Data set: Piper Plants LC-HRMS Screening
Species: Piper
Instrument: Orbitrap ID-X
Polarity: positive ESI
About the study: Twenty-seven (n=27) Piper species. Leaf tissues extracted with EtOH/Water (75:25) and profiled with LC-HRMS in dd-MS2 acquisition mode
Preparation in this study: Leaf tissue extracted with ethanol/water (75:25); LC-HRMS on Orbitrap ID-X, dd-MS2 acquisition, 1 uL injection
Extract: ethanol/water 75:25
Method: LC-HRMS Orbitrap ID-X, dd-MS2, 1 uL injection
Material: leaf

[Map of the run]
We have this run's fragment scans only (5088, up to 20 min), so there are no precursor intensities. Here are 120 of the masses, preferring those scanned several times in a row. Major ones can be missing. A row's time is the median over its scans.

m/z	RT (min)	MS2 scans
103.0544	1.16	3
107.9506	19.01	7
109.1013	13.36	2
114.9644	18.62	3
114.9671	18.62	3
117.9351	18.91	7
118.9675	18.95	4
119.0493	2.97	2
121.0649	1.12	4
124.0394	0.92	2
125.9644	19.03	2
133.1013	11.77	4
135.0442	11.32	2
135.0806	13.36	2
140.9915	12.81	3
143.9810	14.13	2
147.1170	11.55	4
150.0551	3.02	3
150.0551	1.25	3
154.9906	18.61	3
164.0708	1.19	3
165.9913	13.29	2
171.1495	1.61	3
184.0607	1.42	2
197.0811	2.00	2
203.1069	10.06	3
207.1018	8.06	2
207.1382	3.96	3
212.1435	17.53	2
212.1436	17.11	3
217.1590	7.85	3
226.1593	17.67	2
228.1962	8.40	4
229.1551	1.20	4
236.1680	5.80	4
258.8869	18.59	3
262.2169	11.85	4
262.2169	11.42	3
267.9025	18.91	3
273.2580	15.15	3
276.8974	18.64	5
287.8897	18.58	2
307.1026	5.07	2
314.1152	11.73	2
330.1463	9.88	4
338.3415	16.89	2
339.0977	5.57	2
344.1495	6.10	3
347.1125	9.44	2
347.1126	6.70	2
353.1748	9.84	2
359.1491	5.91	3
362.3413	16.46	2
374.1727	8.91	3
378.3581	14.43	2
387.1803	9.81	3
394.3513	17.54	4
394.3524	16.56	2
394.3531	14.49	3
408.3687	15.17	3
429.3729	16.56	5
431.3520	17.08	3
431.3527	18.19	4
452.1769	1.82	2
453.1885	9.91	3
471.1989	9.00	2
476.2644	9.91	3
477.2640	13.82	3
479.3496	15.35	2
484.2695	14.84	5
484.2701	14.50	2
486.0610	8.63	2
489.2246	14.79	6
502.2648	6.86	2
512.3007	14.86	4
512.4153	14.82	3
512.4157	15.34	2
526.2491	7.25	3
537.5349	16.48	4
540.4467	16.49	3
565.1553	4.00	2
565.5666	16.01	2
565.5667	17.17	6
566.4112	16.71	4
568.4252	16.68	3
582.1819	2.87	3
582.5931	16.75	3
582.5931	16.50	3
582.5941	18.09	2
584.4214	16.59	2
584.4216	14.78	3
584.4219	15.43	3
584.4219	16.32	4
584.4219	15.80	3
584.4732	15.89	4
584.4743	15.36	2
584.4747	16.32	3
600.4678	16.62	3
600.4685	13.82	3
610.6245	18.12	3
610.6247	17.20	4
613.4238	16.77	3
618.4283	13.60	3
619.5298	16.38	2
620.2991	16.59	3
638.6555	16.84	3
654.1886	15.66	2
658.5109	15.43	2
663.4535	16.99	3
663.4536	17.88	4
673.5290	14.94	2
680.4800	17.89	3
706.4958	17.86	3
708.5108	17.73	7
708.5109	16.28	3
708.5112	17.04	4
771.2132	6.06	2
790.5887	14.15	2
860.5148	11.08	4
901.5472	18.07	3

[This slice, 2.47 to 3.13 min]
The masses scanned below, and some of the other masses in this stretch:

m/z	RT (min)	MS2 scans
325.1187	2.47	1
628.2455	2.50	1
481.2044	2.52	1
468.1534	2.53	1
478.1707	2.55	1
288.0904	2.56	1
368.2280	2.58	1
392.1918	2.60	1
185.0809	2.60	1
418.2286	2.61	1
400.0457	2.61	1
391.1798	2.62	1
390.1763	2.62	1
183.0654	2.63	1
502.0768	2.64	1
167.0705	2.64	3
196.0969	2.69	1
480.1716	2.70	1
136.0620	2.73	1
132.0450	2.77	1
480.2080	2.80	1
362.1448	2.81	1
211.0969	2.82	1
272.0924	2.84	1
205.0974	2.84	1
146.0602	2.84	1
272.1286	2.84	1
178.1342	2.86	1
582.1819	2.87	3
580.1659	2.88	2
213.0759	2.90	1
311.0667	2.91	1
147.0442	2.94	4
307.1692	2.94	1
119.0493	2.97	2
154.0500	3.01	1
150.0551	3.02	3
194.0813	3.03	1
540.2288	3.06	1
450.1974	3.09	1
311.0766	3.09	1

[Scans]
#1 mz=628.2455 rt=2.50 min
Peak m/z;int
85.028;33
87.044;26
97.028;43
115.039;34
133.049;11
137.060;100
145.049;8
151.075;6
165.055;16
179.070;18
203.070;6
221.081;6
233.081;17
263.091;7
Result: The ion is C25H42NO17+.
Peaks:
- 85.028 C4H5O2+
- 87.044 C4H7O2+
- 97.028 C5H5O2+
- 115.039 C5H7O3+
- 133.049 C5H9O4+
- 137.060 C8H9O2+
- 145.049 C6H9O4+
- 151.075 C9H11O2+
- 165.055 C9H9O3+
- 179.070 C10H11O3+
- 203.070 C12H11O3+
- 221.081 C12H13O4+
- 233.081 C13H13O4+
- 263.091 C14H15O5+

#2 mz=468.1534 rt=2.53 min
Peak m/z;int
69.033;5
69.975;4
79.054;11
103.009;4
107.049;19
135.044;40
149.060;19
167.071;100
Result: By mass alone: 167.071 C9H11O3+, 107.049 C7H7O+, 79.054 C6H7+, 69.033 C4H5O+. Formula candidates: C18H30NO11S+ 0.29.

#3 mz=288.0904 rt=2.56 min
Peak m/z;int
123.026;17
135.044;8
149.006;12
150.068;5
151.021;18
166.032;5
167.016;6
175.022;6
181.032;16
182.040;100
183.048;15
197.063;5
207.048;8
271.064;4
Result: The ion is C12H18NO5S+. Class: Phenols.
Peaks:
- 123.026 C7H7S+
- 135.044 C8H7O2+
- 149.006 C8H5OS+
- 151.021 C8H7OS+
- 166.032 C8H8NOS+
- 167.016 C8H7O2S+
- 175.022 C10H7OS+
- 181.032 C9H9O2S+
- 182.040 C9H10O2S+•
- 183.048 C9H11O2S+
- 197.063 C10H13O2S+ loss of C2H5NO3
- 207.048 C11H11O2S+
- 271.064 C12H15O5S+ loss of NH3

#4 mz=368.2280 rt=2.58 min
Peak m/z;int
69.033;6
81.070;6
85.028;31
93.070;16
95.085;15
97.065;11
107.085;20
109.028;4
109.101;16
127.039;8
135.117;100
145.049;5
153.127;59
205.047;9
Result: Likely formula C16H30O8 ([M+NH4]+, ion C16H34NO8+). Class: Prenol lipids.
Peaks:
- 69.033 C4H5O+
- 81.070 C6H9+
- 85.028 C4H5O2+
- 93.070 C7H9+
- 95.085 C7H11+
- 97.065 C6H9O+
- 107.085 C8H11+
- 109.101 C8H13+
- 127.039 C6H7O3+
- 135.117 C10H15+
- 145.049 C6H9O4+
- 153.127 C10H17O+

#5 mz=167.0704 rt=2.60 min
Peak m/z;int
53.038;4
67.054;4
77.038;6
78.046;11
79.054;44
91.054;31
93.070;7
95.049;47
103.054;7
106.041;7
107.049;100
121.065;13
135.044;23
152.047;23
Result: The ion is C9H11O3+.
Peaks:
- 53.038 C4H5+
- 77.038 C6H5+ loss of C3H6O3
- 78.046 C6H6+•
- 79.054 C6H7+ loss of C3H4O3
- 91.054 C7H7+ loss of C2H4O3
- 93.070 C7H9+ loss of C2H2O3
- 95.049 C6H7O+ loss of C3H4O2
- 103.054 C8H7+ loss of CH2O2 + H2O
- 107.049 C7H7O+ loss of C2H4O2
- 121.065 C8H9O+ loss of CH2O2
- 135.044 C8H7O2+ loss of CH4O
- 152.047 C8H8O3+•

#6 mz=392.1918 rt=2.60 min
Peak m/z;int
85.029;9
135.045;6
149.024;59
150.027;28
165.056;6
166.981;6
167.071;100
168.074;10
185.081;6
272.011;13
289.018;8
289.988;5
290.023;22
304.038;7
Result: Ion formula probably C17H30NO9+. The call may need more than this one scan.
Peaks:
- 85.029 C4H5O2+
- 135.045 C8H7O2+
- 149.024 C8H5O3+
- 167.071 C9H11O3+
- 185.081 C9H13O4+

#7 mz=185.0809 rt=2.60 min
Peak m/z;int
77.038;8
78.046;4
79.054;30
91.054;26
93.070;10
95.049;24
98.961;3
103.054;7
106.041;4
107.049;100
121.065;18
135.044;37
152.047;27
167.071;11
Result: The ion is C9H13O4+. Class: Phenols.
Peaks:
- 77.038 C6H5+
- 79.054 C6H7+
- 91.054 C7H7+ loss of C2H6O4
- 93.070 C7H9+ loss of C2H4O4
- 95.049 C6H7O+ loss of C3H6O3
- 103.054 C8H7+
- 107.049 C7H7O+ loss of C2H6O3
- 121.065 C8H9O+ loss of CH2O2 + H2O
- 135.044 C8H7O2+
- 152.047 C8H8O3+•
- 167.071 C9H11O3+ loss of H2O

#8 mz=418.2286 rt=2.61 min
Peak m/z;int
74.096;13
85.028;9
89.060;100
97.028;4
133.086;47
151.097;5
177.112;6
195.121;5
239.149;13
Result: Likely formula C16H32O11 ([M+NH4]+, ion C16H36NO11+). Class: Organooxygen compounds.
Peaks:
- 85.028 C4H5O2+
- 89.060 C4H9O2+
- 97.028 C5H5O2+
- 133.086 C6H13O3+
- 151.097 C6H15O4+
- 177.112 C8H17O4+
- 239.149 C10H23O6+
Chance of each structure for C16H32O11 [M+NH4]+:
- OCCOCCOCCOCCOCCOC1OC(CO)C(O)C(O)C1O (in silico): 20%
- none of these: 80%

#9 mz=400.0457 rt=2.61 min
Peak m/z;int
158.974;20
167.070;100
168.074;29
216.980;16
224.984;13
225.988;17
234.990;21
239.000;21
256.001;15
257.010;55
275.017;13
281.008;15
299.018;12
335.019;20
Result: By mass alone: 167.070 C9H11O3+.

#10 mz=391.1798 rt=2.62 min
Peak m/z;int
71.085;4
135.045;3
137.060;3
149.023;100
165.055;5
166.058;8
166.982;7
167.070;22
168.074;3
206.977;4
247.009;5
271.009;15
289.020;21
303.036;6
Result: The ion is C17H28NO9+. The selected precursor is its M+1 isotope peak.

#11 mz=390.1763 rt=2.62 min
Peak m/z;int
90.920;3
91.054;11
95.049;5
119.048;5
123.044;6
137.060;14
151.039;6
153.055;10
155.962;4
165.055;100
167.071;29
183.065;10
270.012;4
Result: Likely formula C17H24O9 ([M+NH4]+, ion C17H28NO9+).
Peaks:
- 91.054 C7H7+
- 95.049 C6H7O+
- 119.048 C8H7O+
- 123.044 C7H7O2+
- 137.060 C8H9O2+
- 151.039 C8H7O3+
- 153.055 C8H9O3+
- 165.055 C9H9O3+
- 167.071 C9H11O3+
- 183.065 C9H11O4+

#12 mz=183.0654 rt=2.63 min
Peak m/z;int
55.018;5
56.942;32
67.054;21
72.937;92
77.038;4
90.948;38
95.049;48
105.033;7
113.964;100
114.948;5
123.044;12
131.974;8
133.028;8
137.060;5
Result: The ion is C9H11O4+. Much of the strong signal is not assigned to this ion.

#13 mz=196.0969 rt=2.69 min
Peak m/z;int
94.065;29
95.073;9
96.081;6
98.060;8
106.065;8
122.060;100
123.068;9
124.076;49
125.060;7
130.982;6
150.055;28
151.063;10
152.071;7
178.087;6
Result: The ion is C10H14NO3+.
Peaks:
- 94.065 C6H8N+
- 96.081 C6H10N+
- 98.060 C5H8NO+ loss of C5H6O2
- 106.065 C7H8N+ loss of C3H6O3
- 122.060 C7H8NO+ loss of C3H6O2
- 124.076 C7H10NO+ loss of C3H4O2
- 125.060 C7H9O2+ loss of C3H5NO
- 150.055 C8H8NO2+ loss of C2H6O
- 152.071 C8H10NO2+ loss of C2H4O
- 178.087 C10H12NO2+ loss of H2O
Chance of each structure for C10H13NO3 [M+H]+:
- 1-ethoxy-6-methyl-1,3-dihydrofuro[3,4-c]pyridin-7-ol, CCOC1OCc2cnc(C)c(O)c21: 10%
- none of these: 90%

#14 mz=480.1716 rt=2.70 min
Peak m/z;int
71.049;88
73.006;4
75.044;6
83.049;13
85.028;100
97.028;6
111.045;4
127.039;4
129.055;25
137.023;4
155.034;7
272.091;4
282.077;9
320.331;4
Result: Likely formula C19H26O13 ([M+NH4]+, ion C19H30NO13+). Class: Organooxygen compounds.
Peaks:
- 71.049 C4H7O+
- 75.044 C3H7O2+
- 83.049 C5H7O+
- 85.028 C4H5O2+
- 97.028 C5H5O2+
- 111.045 C6H7O2+
- 127.039 C6H7O3+
- 129.055 C6H9O3+
- 155.034 C7H7O4+

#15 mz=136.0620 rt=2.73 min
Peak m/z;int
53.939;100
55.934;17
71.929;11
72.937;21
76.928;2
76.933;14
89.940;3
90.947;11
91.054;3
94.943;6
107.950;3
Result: Ion formula probably C5H6N5+. Much of the strong signal is not assigned to this ion.

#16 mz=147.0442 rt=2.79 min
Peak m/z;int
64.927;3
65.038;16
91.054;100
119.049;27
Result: The ion is C9H7O2+.
Peaks:
- 65.038 C5H5+ loss of C4H2O2
- 91.054 C7H7+ loss of C2O2
- 119.049 C8H7O+ loss of CO

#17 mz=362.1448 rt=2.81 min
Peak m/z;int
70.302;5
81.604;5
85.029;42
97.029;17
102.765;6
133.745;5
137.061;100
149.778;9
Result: Ion formula probably C15H24NO9+.

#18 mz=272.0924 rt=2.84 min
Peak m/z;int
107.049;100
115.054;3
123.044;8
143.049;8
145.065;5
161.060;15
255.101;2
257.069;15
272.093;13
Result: Likely formula C15H13NO4 ([M+H]+, ion C15H14NO4+).
Peaks:
- 107.049 C7H7O+
- 123.044 C7H7O2+
- 143.049 C10H7O+
- 145.065 C10H9O+
- 161.060 C10H9O2+
- 257.069 C14H11NO4+•
- 272.093 C15H14NO4+ precursor

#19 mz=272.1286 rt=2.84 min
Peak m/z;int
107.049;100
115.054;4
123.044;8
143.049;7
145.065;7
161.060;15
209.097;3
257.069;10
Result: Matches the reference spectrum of Higenamine. Formula C16H17NO3, ion [M+H]+, structure c12cc(O)c(O)cc1CCNC2Cc1ccc(O)cc1. Stereochemistry is not determined.
Peaks:
- 107.049 C7H7O+ hydroxybenzyl
- 115.054 C9H7+
- 123.044 C7H7O2+
- 143.049 C10H7O+
- 145.065 C10H9O+
- 161.060 C10H9O2+
- 209.097 C15H13O+ loss of CH5NO2

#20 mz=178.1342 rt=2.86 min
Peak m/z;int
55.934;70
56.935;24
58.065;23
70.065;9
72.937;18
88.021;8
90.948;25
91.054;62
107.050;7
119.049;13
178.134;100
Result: Ion formula probably C10H16N3+.

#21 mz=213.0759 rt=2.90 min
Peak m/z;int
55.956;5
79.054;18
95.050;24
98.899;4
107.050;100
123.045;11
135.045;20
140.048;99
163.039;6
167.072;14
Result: Likely formula C10H12O5 ([M+H]+, ion C10H13O5+).
Peaks:
- 79.054 C6H7+
- 95.050 C6H7O+
- 107.050 C7H7O+
- 123.045 C7H7O2+ loss of C3H6O3
- 163.039 C9H7O3+
Chance of each structure for C10H12O5 [M+H]+:
- Danielone, COc1cc(C(=O)CO)cc(OC)c1O: 27%
- none of these: 73%

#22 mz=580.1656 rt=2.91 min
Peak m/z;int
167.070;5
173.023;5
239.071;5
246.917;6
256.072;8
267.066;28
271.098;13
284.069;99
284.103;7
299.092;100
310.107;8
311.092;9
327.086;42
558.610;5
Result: By mass alone: 167.070 C9H11O3+.

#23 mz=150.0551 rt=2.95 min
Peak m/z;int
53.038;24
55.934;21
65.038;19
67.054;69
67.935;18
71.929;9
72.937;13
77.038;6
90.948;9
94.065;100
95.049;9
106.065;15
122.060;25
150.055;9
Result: The ion is C8H8NO2+. Class: Pyridines and derivatives.
Peaks:
- 53.038 C4H5+ loss of C4H3NO2
- 65.038 C5H5+ loss of C3H3NO2
- 67.054 C5H7+ loss of C3HNO2
- 77.038 C6H5+ loss of C2H3NO2
- 94.065 C6H8N+ loss of C2O2
- 95.049 C6H7O+ loss of C2HNO
- 106.065 C7H8N+ loss of CO2
- 122.060 C7H8NO+ loss of CO
- 150.055 C8H8NO2+ precursor

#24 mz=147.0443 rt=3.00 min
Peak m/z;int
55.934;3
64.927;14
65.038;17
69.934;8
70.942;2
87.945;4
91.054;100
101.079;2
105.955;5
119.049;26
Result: The ion is C9H7O2+. May be an in-source fragment.
Peaks:
- 65.038 C5H5+ loss of C4H2O2
- 91.054 C7H7+ loss of C2O2
- 119.049 C8H7O+ loss of CO

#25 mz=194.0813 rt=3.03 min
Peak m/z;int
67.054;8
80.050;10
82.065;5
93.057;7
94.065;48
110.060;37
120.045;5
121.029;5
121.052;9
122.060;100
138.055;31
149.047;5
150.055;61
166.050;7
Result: The ion is C10H12NO3+.
Peaks:
- 67.054 C5H7+
- 80.050 C5H6N+
- 82.065 C5H8N+
- 94.065 C6H8N+
- 110.060 C6H8NO+ loss of C4H4O2
- 120.045 C7H6NO+ loss of C3H6O2
- 121.029 C7H5O2+ loss of C3H7NO
- 122.060 C7H8NO+ loss of C3H4O2
- 138.055 C7H8NO2+ loss of C3H4O
- 150.055 C8H8NO2+ loss of C2H4O
- 166.050 C8H8NO3+ loss of C2H4

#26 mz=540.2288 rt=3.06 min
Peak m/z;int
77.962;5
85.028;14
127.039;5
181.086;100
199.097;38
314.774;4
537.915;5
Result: Likely formula C22H34O14 ([M+NH4]+, ion C22H38NO14+). Class: Organooxygen compounds.
Peaks:
- 85.028 C4H5O2+
- 127.039 C6H7O3+
- 181.086 C10H13O3+
- 199.097 C10H15O4+

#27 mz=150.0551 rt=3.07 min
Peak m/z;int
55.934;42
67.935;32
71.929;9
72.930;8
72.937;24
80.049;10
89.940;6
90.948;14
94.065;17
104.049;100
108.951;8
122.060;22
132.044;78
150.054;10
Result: Likely formula C8H7NO2 ([M+H]+, ion C8H8NO2+).
Peaks:
- 80.049 C5H6N+ loss of C3H2O2
- 94.065 C6H8N+ loss of C2O2
- 104.049 C7H6N+ loss of CH2O2
- 122.060 C7H8NO+ loss of CO
- 132.044 C8H6NO+ loss of H2O
- 150.054 C8H8NO2+ precursor
Chance of each structure for C8H7NO2 [M+H]+:
- 5,6-Dihydroxyindole, Oc1cc2cc[nH]c2cc1O: 15%
- 3H-indole-2,3-diol, OC1=Nc2ccccc2C1O: 4%
- none of these: 81%

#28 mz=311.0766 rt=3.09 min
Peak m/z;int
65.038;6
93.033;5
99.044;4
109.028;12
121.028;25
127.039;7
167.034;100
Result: Ion formula probably C14H15O8+.
Peaks:
- 65.038 C5H5+
- 93.033 C6H5O+
- 109.028 C6H5O2+
- 121.028 C7H5O2+
- 127.039 C6H7O3+
- 167.034 C8H7O4+

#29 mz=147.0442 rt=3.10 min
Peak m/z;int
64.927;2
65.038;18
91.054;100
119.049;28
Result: The ion is C9H7O2+.
Peaks:
- 65.038 C5H5+ loss of C4H2O2
- 91.054 C7H7+ loss of C2O2
- 119.049 C8H7O+ loss of CO

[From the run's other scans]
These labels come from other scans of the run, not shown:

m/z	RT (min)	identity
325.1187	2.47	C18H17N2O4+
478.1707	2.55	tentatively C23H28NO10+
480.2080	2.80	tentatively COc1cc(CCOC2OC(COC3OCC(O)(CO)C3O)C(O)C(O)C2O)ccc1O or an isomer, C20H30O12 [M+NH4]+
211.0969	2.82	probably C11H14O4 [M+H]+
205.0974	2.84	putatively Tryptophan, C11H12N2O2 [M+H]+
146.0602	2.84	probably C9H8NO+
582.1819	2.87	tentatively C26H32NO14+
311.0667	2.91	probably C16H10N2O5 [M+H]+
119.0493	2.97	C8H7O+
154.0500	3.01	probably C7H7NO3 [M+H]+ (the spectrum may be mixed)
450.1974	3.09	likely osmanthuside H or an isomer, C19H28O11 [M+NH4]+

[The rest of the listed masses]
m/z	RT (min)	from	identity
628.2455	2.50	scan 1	C25H42NO17+
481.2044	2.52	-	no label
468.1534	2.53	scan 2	no label
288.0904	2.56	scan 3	C12H18NO5S+
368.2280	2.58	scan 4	probably C16H30O8 [M+NH4]+
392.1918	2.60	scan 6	tentatively C17H30NO9+
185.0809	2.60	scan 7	C9H13O4+
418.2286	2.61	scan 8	probably C16H32O11 [M+NH4]+
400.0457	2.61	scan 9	no label
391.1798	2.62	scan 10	perhaps an isotope peak of C17H28NO9+
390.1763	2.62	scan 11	probably C17H24O9 [M+NH4]+
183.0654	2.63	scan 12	probably C9H11O4+ (the spectrum may be mixed)
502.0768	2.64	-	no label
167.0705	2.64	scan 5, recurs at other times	C9H11O3+ (perhaps background, or a peak's tail)
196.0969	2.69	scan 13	C10H14NO3+
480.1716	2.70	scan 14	probably C19H26O13 [M+NH4]+
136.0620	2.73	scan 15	tentatively C5H6N5+ (the spectrum may be mixed)
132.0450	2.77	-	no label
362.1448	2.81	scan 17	tentatively C15H24NO9+
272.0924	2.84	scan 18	probably C15H13NO4 [M+H]+
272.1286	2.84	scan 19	putatively Higenamine, C16H17NO3 [M+H]+
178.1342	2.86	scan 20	tentatively C10H16N3+
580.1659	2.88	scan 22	no label
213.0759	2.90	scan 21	probably C10H12O5 [M+H]+
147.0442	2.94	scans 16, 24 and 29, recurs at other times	C9H7O2+ (perhaps background, or a peak's tail)
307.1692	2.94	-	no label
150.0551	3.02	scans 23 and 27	probably C8H7NO2 [M+H]+
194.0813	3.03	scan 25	C10H12NO3+
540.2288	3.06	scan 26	probably C22H34O14 [M+NH4]+
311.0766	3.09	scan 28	tentatively C14H15O8+